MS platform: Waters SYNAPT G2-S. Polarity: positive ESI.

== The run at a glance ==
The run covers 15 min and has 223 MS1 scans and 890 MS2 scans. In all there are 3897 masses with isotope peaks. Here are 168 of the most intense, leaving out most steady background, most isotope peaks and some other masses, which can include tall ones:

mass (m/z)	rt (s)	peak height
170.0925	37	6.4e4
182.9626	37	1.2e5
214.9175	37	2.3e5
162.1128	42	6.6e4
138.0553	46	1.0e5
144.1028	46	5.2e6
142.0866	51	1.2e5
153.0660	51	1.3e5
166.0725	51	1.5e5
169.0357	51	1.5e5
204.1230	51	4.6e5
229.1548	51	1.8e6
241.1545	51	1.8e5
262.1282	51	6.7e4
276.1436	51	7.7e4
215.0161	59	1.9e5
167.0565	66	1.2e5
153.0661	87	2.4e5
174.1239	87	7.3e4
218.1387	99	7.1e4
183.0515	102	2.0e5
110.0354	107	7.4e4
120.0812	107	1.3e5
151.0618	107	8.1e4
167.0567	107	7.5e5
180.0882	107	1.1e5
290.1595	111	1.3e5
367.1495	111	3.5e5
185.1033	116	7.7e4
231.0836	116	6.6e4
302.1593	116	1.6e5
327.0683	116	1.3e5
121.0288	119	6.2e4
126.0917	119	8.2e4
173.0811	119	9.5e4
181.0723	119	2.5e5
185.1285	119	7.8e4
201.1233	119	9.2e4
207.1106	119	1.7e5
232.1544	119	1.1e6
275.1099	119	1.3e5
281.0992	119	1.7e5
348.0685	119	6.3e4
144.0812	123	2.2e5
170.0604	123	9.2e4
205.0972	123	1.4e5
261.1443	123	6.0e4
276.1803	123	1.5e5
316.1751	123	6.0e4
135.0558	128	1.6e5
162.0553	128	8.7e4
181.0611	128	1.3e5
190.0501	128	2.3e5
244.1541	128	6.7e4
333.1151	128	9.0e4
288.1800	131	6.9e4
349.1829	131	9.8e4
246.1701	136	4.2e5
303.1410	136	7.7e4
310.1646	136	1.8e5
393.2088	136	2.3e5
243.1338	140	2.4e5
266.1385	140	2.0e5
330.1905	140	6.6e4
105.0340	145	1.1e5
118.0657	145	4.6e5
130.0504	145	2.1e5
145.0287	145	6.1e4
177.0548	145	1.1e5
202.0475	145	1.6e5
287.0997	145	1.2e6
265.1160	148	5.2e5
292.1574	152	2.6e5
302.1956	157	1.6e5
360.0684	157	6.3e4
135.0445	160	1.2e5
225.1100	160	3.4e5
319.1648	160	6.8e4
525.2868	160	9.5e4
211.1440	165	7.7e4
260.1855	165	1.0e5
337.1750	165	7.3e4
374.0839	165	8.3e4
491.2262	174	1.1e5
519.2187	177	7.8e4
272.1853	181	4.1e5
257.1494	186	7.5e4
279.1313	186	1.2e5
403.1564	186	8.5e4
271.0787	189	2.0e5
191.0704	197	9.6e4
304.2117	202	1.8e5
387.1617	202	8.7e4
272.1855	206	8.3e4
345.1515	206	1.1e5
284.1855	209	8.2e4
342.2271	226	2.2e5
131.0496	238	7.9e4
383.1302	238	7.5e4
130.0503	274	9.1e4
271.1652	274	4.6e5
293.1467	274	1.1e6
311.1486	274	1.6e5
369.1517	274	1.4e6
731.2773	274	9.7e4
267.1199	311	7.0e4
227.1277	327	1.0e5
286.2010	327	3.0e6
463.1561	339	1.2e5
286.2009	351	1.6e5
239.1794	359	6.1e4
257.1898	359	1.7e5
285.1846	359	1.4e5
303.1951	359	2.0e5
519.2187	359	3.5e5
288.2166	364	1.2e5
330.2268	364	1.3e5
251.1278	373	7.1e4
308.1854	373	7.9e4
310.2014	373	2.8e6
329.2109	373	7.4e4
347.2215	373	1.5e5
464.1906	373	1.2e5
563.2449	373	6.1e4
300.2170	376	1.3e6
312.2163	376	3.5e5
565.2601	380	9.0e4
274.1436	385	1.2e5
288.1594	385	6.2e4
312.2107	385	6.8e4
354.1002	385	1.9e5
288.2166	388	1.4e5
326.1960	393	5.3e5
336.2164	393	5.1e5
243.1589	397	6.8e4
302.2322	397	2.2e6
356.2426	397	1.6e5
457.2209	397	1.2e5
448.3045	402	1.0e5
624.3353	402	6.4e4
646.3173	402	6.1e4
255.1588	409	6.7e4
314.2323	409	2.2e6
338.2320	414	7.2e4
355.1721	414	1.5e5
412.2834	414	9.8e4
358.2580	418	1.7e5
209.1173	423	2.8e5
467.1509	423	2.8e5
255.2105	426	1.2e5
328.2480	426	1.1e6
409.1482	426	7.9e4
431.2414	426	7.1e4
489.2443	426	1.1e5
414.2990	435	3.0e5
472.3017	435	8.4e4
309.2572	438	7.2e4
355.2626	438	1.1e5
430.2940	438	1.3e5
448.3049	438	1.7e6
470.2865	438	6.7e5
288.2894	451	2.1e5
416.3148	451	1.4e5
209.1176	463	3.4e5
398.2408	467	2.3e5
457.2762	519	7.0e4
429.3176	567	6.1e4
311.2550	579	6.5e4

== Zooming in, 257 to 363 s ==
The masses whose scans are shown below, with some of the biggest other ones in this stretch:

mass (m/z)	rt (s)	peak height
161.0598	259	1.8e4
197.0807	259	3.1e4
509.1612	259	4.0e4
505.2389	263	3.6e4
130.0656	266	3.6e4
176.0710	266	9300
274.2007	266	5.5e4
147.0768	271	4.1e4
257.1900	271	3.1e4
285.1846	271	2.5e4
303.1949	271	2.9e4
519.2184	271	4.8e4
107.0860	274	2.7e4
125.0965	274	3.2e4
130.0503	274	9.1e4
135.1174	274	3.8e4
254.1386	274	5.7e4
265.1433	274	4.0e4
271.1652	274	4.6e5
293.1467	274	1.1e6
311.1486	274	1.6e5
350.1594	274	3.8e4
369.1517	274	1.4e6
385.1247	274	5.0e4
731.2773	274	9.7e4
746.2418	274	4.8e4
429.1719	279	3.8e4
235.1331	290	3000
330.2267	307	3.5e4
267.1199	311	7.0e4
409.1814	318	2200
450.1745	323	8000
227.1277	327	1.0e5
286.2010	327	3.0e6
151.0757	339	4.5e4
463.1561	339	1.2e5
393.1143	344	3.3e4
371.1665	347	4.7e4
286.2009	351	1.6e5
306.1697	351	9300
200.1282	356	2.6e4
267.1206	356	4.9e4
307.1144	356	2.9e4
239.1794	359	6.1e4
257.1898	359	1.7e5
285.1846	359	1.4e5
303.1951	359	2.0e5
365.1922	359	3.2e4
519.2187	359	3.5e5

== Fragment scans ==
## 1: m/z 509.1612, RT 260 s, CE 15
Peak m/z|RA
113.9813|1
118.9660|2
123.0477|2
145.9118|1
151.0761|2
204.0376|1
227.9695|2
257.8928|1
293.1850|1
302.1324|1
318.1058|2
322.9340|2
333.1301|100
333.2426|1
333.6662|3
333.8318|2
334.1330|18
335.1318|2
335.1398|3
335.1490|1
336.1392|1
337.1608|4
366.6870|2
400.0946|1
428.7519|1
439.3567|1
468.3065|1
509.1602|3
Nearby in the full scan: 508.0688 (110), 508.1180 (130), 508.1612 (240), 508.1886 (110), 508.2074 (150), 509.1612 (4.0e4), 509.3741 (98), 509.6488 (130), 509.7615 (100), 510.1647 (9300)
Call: Tentative composition C22H30NaO12+. A better scan would help confirm this. Confidence 0.84.
Peak formulas, by exact mass:
509.1602 = C22H30NaO12+ precursor
337.1608 = C16H26NaO6+ (C6H4O6 lost)
333.1301 = C16H22NaO6+ (C6H8O6 lost)

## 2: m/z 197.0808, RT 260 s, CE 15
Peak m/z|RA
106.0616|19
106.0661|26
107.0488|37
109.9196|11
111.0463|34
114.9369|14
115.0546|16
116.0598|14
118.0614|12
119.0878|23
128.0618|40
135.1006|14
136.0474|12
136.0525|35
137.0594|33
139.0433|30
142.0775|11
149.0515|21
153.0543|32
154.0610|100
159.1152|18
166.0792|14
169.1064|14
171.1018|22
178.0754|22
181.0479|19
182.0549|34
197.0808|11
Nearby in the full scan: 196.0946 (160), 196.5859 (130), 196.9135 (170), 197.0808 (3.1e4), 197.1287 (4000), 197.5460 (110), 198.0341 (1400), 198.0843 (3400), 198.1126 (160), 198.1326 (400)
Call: Composition C10H13O4+; not identified further.

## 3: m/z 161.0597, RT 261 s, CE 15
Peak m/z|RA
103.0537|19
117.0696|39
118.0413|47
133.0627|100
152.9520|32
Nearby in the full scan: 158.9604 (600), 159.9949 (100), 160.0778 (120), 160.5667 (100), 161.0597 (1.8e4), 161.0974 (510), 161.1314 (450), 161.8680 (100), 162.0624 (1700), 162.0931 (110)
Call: Likely formula C10H8O2 ([M+H]+, ion C10H9O2+).

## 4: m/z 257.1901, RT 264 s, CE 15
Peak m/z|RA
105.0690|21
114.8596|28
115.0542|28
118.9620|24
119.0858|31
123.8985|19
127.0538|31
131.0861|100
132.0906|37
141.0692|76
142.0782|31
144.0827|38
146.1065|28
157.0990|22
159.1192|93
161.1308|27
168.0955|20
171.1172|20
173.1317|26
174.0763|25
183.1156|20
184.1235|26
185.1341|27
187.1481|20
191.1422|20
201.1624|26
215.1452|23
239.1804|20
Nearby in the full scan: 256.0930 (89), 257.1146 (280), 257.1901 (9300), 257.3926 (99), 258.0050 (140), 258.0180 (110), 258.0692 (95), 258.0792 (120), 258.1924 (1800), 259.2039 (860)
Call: Tentative composition C18H25O+. Confidence 0.81.
Peak formulas, by exact mass:
239.1804 = C18H23+ (H2O lost)
201.1624 = C15H21+ (C3H4O lost)
191.1422 = C13H19O+ (C5H6 lost)
187.1481 = C14H19+ (C4H6O lost)
185.1341 = C14H17+ (C4H8O lost)
183.1156 = C14H15+ (C4H10O lost)
173.1317 = C13H17+ (C5H8O lost)
171.1172 = C13H15+ (C5H10O lost)
141.0692 = C11H9+ (C7H16O lost)
131.0861 = C10H11+ (C8H14O lost)
127.0538 = C10H7+ (C8H18O lost)
119.0858 = C9H11+ (C9H14O lost)
115.0542 = C9H7+ (C9H18O lost)
105.0690 = C8H9+ (C10H16O lost)

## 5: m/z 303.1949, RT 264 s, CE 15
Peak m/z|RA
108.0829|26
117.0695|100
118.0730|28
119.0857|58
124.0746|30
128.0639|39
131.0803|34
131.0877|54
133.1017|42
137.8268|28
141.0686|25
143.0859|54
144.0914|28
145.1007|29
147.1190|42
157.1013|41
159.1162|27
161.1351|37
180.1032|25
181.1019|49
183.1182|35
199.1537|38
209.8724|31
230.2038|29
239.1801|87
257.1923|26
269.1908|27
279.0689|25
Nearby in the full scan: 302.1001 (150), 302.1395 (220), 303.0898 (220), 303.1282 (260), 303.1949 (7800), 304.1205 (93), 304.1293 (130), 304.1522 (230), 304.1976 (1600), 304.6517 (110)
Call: Neutral losses: CH2O2 + H2O to 239.1801. Fragments with one fitting formula: 157.1013 C12H13+, 143.0859 C11H11+, 133.1017 C10H13+, 119.0857 C9H11+.

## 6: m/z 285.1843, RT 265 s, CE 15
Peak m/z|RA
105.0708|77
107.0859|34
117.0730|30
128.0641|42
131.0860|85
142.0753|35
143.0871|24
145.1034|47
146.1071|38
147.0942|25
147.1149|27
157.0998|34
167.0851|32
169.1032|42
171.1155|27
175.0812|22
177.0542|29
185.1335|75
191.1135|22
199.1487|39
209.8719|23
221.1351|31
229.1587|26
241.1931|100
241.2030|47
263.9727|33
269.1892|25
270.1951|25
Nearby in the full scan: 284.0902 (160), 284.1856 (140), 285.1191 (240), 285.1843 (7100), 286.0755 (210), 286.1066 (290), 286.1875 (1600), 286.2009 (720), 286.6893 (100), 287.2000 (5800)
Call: Composition C19H25O2+; not identified further. Some main peaks are unassigned, so the spectrum may be mixed.

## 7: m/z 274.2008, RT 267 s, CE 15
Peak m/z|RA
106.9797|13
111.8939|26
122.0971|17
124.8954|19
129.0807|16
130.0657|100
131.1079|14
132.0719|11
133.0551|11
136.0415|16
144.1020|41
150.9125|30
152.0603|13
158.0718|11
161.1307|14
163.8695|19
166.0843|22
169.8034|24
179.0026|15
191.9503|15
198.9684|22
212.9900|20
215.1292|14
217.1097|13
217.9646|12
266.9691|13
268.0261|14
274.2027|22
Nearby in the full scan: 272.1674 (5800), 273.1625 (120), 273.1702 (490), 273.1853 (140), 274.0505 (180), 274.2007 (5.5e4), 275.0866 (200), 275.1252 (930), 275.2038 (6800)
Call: Neutral losses: C3H9N to 215.1292. Fragments with one fitting formula: 131.1079 C7H15O2+.

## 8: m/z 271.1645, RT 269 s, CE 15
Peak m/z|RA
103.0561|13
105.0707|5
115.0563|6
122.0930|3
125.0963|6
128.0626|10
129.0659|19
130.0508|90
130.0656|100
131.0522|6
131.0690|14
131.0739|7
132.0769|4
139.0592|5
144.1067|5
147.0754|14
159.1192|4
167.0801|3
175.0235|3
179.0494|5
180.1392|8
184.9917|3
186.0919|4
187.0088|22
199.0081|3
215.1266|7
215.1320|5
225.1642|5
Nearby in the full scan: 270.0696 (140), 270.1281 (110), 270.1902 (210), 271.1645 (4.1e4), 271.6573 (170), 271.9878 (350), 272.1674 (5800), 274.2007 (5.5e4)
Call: Likely formula C13H22N2O4 ([M+H]+, ion C13H23N2O4+). Confidence 0.75.
Peak formulas, by exact mass:
215.1266 = C11H19O4+ (C2H4N2 lost)
186.0919 = C12H12NO+
180.1392 = C11H18NO+ (C2H5NO3 lost)
147.0754 = C5H11N2O3+ (C8H12O lost)
130.0656 = C9H8N+
130.0508 = C5H8NO3+ (C8H15NO lost)
129.0659 = C5H9N2O2+ (C8H14O2 lost)
125.0963 = C8H13O+ (C5H10N2O3 lost)
105.0707 = C8H9+ (C5H14N2O4 lost)

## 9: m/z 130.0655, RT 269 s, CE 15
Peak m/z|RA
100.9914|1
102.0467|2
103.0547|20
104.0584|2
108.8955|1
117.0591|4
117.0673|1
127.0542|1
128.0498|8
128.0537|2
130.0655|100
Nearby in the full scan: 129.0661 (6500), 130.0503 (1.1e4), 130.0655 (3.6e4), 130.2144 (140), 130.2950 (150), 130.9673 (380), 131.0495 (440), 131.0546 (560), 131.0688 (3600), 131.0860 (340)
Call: Composition C9H8N+; not identified further. Confidence 0.99.
Peak formulas, by exact mass:
130.0655 = C9H8N+ precursor
103.0547 = C8H7+ (HCN lost)

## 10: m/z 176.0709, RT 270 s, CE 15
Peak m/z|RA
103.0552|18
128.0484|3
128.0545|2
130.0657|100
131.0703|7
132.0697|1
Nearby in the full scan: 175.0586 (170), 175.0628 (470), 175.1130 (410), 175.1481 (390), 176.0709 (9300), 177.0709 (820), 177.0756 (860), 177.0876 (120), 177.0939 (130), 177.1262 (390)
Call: Tentatively Indole-3-acetic acid, O=C(O)Cc1c[nH]c2ccccc12 (C10H9NO2, [M+H]+). Confidence 0.56.
Peak formulas, by exact mass:
130.0657 = C9H8N+ (CH2O2 lost)
103.0552 = C8H7+ (C2H3NO2 lost)
Ranked candidates for C10H9NO2 [M+H]+:
56% Indole-3-acetic acid, O=C(O)Cc1c[nH]c2ccccc12
44% other

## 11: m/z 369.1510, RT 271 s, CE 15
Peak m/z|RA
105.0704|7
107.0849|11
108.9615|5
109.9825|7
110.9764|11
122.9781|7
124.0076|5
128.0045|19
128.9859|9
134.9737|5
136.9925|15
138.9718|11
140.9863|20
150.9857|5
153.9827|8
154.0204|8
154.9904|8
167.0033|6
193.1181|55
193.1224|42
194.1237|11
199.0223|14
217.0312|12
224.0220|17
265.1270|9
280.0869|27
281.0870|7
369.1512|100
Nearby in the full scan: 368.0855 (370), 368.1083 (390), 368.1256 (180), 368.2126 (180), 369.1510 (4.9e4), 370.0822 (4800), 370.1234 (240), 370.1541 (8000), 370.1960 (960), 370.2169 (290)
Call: Tentative composition C16H26NaO8+. A better scan would help confirm this.

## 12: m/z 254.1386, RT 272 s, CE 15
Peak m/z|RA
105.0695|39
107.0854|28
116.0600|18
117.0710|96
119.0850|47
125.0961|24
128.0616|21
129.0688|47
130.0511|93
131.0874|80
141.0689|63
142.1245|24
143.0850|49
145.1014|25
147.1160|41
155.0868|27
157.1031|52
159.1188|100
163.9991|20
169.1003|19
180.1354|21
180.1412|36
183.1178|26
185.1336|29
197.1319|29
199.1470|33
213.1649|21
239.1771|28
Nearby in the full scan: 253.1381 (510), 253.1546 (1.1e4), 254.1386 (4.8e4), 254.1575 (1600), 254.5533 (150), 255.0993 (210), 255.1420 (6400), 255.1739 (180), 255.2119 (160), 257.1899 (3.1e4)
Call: Composition C13H20NO4+; not identified further. This ion alone may not settle the call.

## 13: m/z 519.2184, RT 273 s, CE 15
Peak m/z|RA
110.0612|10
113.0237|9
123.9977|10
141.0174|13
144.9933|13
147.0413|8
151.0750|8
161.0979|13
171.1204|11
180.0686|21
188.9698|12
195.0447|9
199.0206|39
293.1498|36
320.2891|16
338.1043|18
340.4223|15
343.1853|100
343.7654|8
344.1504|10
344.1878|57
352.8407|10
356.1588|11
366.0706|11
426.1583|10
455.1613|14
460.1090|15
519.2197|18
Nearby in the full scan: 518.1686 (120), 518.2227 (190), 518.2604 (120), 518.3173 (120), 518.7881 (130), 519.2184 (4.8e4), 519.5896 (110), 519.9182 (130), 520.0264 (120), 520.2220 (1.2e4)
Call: Composition C25H36NaO10+; not identified further. A better scan would help confirm this.

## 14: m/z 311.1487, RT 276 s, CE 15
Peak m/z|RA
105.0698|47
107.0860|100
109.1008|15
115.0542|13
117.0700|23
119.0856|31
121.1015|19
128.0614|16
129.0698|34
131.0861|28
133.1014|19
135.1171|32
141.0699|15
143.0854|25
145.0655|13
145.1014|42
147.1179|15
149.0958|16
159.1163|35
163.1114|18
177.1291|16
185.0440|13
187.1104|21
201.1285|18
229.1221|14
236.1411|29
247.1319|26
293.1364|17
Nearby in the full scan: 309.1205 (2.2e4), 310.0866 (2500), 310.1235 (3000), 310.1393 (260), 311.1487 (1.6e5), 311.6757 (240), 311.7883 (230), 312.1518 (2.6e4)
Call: Likely formula C16H22O6 ([M+H]+, ion C16H23O6+). Confidence 0.88.
Peak formulas, by exact mass:
293.1364 = C16H21O5+ (H2O lost)
247.1319 = C15H19O3+ (CH2O2 + H2O lost)
229.1221 = C15H17O2+
201.1285 = C14H17O+ (C2H6O5 lost)
187.1104 = C13H15O+ (C3H8O5 lost)
185.0440 = C8H9O5+ (C8H14O lost)
177.1291 = C12H17O+ (C4H6O5 lost)
163.1114 = C11H15O+ (C5H8O5 lost)
159.1163 = C12H15+ (C4H8O6 lost)
149.0958 = C10H13O+ (C6H10O5 lost)
147.1179 = C11H15+ (C5H8O6 lost)
145.1014 = C11H13+ (C5H10O6 lost)
145.0655 = C10H9O+ (C6H14O5 lost)
143.0854 = C11H11+ (C5H12O6 lost)
141.0699 = C11H9+
135.1171 = C10H15+ (C6H8O6 lost)
133.1014 = C10H13+ (C6H10O6 lost)
131.0861 = C10H11+ (C6H12O6 lost)
129.0698 = C10H9+ (C6H14O6 lost)
121.1015 = C9H13+ (C7H10O6 lost)
119.0856 = C9H11+ (C7H12O6 lost)
117.0700 = C9H9+ (C7H14O6 lost)
115.0542 = C9H7+ (C7H16O6 lost)
109.1008 = C8H13+
107.0860 = C8H11+
105.0698 = C8H9+

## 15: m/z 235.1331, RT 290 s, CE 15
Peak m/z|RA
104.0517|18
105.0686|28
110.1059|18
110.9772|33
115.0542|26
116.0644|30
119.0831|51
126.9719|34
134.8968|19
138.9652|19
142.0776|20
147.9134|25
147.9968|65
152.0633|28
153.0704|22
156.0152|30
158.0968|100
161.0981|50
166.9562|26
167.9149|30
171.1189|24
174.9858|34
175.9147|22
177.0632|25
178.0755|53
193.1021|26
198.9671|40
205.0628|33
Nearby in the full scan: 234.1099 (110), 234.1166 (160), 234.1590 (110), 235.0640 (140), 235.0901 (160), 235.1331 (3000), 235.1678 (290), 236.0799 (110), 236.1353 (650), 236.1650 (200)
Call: Tentative composition C14H19O3+. This ion alone may not settle the call. Some main peaks are unassigned, so the spectrum may be mixed.

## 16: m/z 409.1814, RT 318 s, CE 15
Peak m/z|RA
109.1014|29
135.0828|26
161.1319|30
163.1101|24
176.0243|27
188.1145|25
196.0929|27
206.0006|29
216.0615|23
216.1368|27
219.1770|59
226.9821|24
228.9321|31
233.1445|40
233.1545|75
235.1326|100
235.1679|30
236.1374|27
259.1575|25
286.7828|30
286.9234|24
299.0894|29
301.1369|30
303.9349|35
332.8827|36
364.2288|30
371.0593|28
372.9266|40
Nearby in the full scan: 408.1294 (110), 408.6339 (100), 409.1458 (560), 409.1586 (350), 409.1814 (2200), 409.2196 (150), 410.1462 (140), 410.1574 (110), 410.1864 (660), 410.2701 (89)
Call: Fragments with one fitting formula: 109.1014 C8H13+. The spectrum may be mixed.

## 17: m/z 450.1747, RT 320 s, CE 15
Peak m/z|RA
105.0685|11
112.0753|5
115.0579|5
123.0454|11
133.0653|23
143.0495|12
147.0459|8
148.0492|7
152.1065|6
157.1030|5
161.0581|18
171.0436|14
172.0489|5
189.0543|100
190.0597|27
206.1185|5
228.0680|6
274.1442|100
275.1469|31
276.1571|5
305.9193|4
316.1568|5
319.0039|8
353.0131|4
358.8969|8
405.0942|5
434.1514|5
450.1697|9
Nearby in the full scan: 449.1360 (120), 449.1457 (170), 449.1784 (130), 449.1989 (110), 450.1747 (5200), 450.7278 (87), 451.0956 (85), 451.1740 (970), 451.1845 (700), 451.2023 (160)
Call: Likely formula C22H27NO9 ([M+H]+, ion C22H28NO9+). Confidence 0.96.
Peak formulas, by exact mass:
316.1568 = C18H22NO4+ (C4H6O5 lost)
274.1442 = C16H20NO3+ (C6H8O6 lost)
206.1185 = C12H16NO2+
189.0543 = C11H9O3+
171.0436 = C11H7O2+
152.1065 = C9H14NO+
143.0495 = C10H7O+
133.0653 = C9H9O+
123.0454 = C7H7O2+
112.0753 = C6H10NO+
Ranked candidates for C22H27NO9 [M+H]+:
17% O=C(O)C1OC(Oc2cc(C=CC=CC(=O)N3CCCCC3)ccc2O)C(O)C(O)C1O
6% O=C(O)C1OC(Oc2ccc(C=CC=CC(=O)N3CCCCC3)cc2O)C(O)C(O)C1O (in silico)
77% other

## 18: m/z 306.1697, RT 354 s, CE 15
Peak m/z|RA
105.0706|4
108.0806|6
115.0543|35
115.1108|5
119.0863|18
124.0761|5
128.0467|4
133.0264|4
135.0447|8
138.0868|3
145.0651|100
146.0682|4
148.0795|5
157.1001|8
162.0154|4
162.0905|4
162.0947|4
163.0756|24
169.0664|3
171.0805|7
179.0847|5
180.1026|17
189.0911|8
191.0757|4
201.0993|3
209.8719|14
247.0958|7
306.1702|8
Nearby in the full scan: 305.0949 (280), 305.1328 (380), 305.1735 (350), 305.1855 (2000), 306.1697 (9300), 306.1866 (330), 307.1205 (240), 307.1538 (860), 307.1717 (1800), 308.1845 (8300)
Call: Composition C17H24NO4+; not identified further. Confidence 0.99.
Peak formulas, by exact mass:
306.1702 = C17H24NO4+ precursor
247.0958 = C14H15O4+ (C3H9N lost)
189.0911 = C12H13O2+ (C5H11NO2 lost)
180.1026 = C10H14NO2+ (C7H10O2 lost)
179.0847 = C14H11+
171.0805 = C12H11O+ (C5H13NO3 lost)
163.0756 = C10H11O2+ (C7H13NO2 lost)
157.1001 = C12H13+ (C5H11NO4 lost)
145.0651 = C10H9O+ (C7H15NO3 lost)
135.0447 = C8H7O2+ (C9H17NO2 lost)
124.0761 = C7H10NO+ (C10H14O3 lost)
119.0863 = C9H11+ (C8H13NO4 lost)
115.1108 = C7H15O+ (C10H9NO3 lost)
115.0543 = C9H7+ (C8H17NO4 lost)
108.0806 = C7H10N+ (C10H14O4 lost)
105.0706 = C8H9+

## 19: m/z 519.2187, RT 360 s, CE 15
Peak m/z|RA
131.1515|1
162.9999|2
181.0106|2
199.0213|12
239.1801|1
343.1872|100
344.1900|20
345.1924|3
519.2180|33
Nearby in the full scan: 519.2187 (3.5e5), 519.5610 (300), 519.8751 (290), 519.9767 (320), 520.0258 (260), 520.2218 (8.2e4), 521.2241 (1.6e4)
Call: Likely formula C25H36O10 ([M+Na]+, ion C25H36NaO10+). Confidence 0.93.
Peak formulas, by exact mass:
519.2180 = C25H36NaO10+ precursor
343.1872 = C19H28NaO4+ (C6H8O6 lost)
199.0213 = C6H8NaO6+

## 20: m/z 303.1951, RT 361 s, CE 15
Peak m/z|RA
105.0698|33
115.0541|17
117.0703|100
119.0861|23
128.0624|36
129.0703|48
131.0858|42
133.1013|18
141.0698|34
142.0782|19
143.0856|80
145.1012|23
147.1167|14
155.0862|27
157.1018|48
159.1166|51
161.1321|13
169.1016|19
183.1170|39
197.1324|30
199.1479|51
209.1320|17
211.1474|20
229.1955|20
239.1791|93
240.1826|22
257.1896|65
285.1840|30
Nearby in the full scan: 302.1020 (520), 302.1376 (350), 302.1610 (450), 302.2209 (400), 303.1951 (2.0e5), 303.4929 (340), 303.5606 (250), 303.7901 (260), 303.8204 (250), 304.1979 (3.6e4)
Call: Level 3: related to the [M+H-H2O]+ ion of a known compound, CC1C(=O)CC2C3CCC(C(=O)O)C12CC3(C)CO, with +C4H6 (+54.0470 Da). Ion formula C19H27O3+. Treat the relationship as a lead only.
Peak formulas, by exact mass:
285.1840 = C19H25O2+ (H2O lost)
257.1896 = C18H25O+ (CH2O2 lost)
239.1791 = C18H23+ (CH2O2 + H2O lost)
229.1955 = C17H25+ (C2H2O3 lost)
211.1474 = C16H19+ (C3H8O3 lost)
209.1320 = C16H17+
199.1479 = C15H19+ (C4H8O3 lost)
197.1324 = C15H17+ (C4H10O3 lost)
183.1170 = C14H15+ (C5H12O3 lost)
169.1016 = C13H13+ (C6H14O3 lost)
161.1321 = C12H17+ (C7H10O3 lost)
159.1166 = C12H15+ (C7H12O3 lost)
157.1018 = C12H13+ (C7H14O3 lost)
155.0862 = C12H11+ (C7H16O3 lost)
147.1167 = C11H15+ (C8H12O3 lost)
145.1012 = C11H13+ (C8H14O3 lost)
143.0856 = C11H11+ (C8H16O3 lost)
141.0698 = C11H9+ (C8H18O3 lost)
133.1013 = C10H13+ (C9H14O3 lost)
131.0858 = C10H11+ (C9H16O3 lost)
129.0703 = C10H9+ (C9H18O3 lost)
119.0861 = C9H11+ (C10H16O3 lost)
117.0703 = C9H9+ (C10H18O3 lost)
115.0541 = C9H7+ (C10H20O3 lost)
105.0698 = C8H9+ (C11H18O3 lost)

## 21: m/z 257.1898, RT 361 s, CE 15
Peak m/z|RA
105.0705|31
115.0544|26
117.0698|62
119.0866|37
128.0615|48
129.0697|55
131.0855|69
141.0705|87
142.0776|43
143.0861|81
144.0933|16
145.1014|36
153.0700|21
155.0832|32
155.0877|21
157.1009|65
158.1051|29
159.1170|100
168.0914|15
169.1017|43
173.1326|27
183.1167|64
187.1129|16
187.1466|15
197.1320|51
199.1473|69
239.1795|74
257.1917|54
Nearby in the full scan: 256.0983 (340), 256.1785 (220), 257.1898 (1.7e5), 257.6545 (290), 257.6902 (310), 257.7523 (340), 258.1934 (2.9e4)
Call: Elutes with scan 20, whose fragments include this mass, so it may be a piece formed before the scan. From this scan alone: Composition C18H25O+; not identified further. Confidence 1.00.
Peak formulas, by exact mass:
257.1917 = C18H25O+ precursor
239.1795 = C18H23+ (H2O lost)
199.1473 = C15H19+ (C3H6O lost)
197.1320 = C15H17+ (C3H8O lost)
187.1466 = C14H19+ (C4H6O lost)
187.1129 = C13H15O+ (C5H10 lost)
183.1167 = C14H15+ (C4H10O lost)
173.1326 = C13H17+ (C5H8O lost)
169.1017 = C13H13+ (C5H12O lost)
159.1170 = C12H15+ (C6H10O lost)
157.1009 = C12H13+ (C6H12O lost)
145.1014 = C11H13+ (C7H12O lost)
143.0861 = C11H11+ (C7H14O lost)
141.0705 = C11H9+ (C7H16O lost)
131.0855 = C10H11+ (C8H14O lost)
129.0697 = C10H9+ (C8H16O lost)
119.0866 = C9H11+ (C9H14O lost)
117.0698 = C9H9+ (C9H16O lost)
115.0544 = C9H7+ (C9H18O lost)
105.0705 = C8H9+ (C10H16O lost)

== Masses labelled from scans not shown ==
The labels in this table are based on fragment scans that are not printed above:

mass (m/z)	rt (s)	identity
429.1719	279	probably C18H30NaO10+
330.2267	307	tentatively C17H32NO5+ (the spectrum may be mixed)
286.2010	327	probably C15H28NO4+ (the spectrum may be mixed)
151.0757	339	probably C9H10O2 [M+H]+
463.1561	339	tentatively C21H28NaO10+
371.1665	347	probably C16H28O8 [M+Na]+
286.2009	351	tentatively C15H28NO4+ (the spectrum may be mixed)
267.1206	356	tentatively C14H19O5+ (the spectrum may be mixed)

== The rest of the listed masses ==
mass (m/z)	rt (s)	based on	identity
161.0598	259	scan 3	probably C10H8O2 [M+H]+
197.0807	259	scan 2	probably C10H13O4+
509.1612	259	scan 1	tentatively C22H30NaO12+
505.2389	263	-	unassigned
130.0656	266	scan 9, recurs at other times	C9H8N+ (perhaps background, or a peak's tail)
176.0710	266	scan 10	tentatively Indole-3-acetic acid, C10H9NO2 [M+H]+
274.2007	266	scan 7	unassigned
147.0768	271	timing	probably an in-source fragment of the molecule that gives 271.1652 (C13H22N2O4)
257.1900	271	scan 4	tentatively C18H25O+
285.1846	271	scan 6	probably C19H25O2+ (the spectrum may be mixed)
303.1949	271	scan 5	unassigned
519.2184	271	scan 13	probably C25H36NaO10+
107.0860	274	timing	probably an in-source fragment of the molecule that gives 369.1517 (tentatively C16H26NaO8+)
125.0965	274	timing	probably an in-source fragment of the molecule that gives 254.1386 (C13H20NO4+)
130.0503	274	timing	probably an in-source fragment of the molecule that gives 271.1652 (C13H22N2O4)
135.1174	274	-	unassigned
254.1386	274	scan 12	probably C13H20NO4+
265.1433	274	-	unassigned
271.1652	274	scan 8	probably C13H22N2O4 [M+H]+
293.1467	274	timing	probably [M+Na]+ of the molecule that gives 271.1652 (C13H22N2O4)
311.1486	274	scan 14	probably C16H22O6 [M+H]+
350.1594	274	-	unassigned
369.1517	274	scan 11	tentatively C16H26NaO8+
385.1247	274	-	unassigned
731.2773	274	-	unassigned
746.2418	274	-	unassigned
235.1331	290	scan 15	tentatively C14H19O3+ (the spectrum may be mixed)
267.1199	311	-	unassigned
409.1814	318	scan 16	unassigned
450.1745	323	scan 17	probably C22H27NO9 [M+H]+
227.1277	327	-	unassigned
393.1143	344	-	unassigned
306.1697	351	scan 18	C17H24NO4+
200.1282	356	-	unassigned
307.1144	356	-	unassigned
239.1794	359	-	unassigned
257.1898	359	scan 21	C18H25O+
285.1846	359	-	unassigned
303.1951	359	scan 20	C19H27O3+
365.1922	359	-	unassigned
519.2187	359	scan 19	probably C25H36O10 [M+Na]+

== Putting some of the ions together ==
- At 274 s, 4 masses probably come from one molecule, C13H22N2O4: 271.1652 [M+H]+, 293.1467 [M+Na]+, 130.0503 fragment and 147.0768 fragment.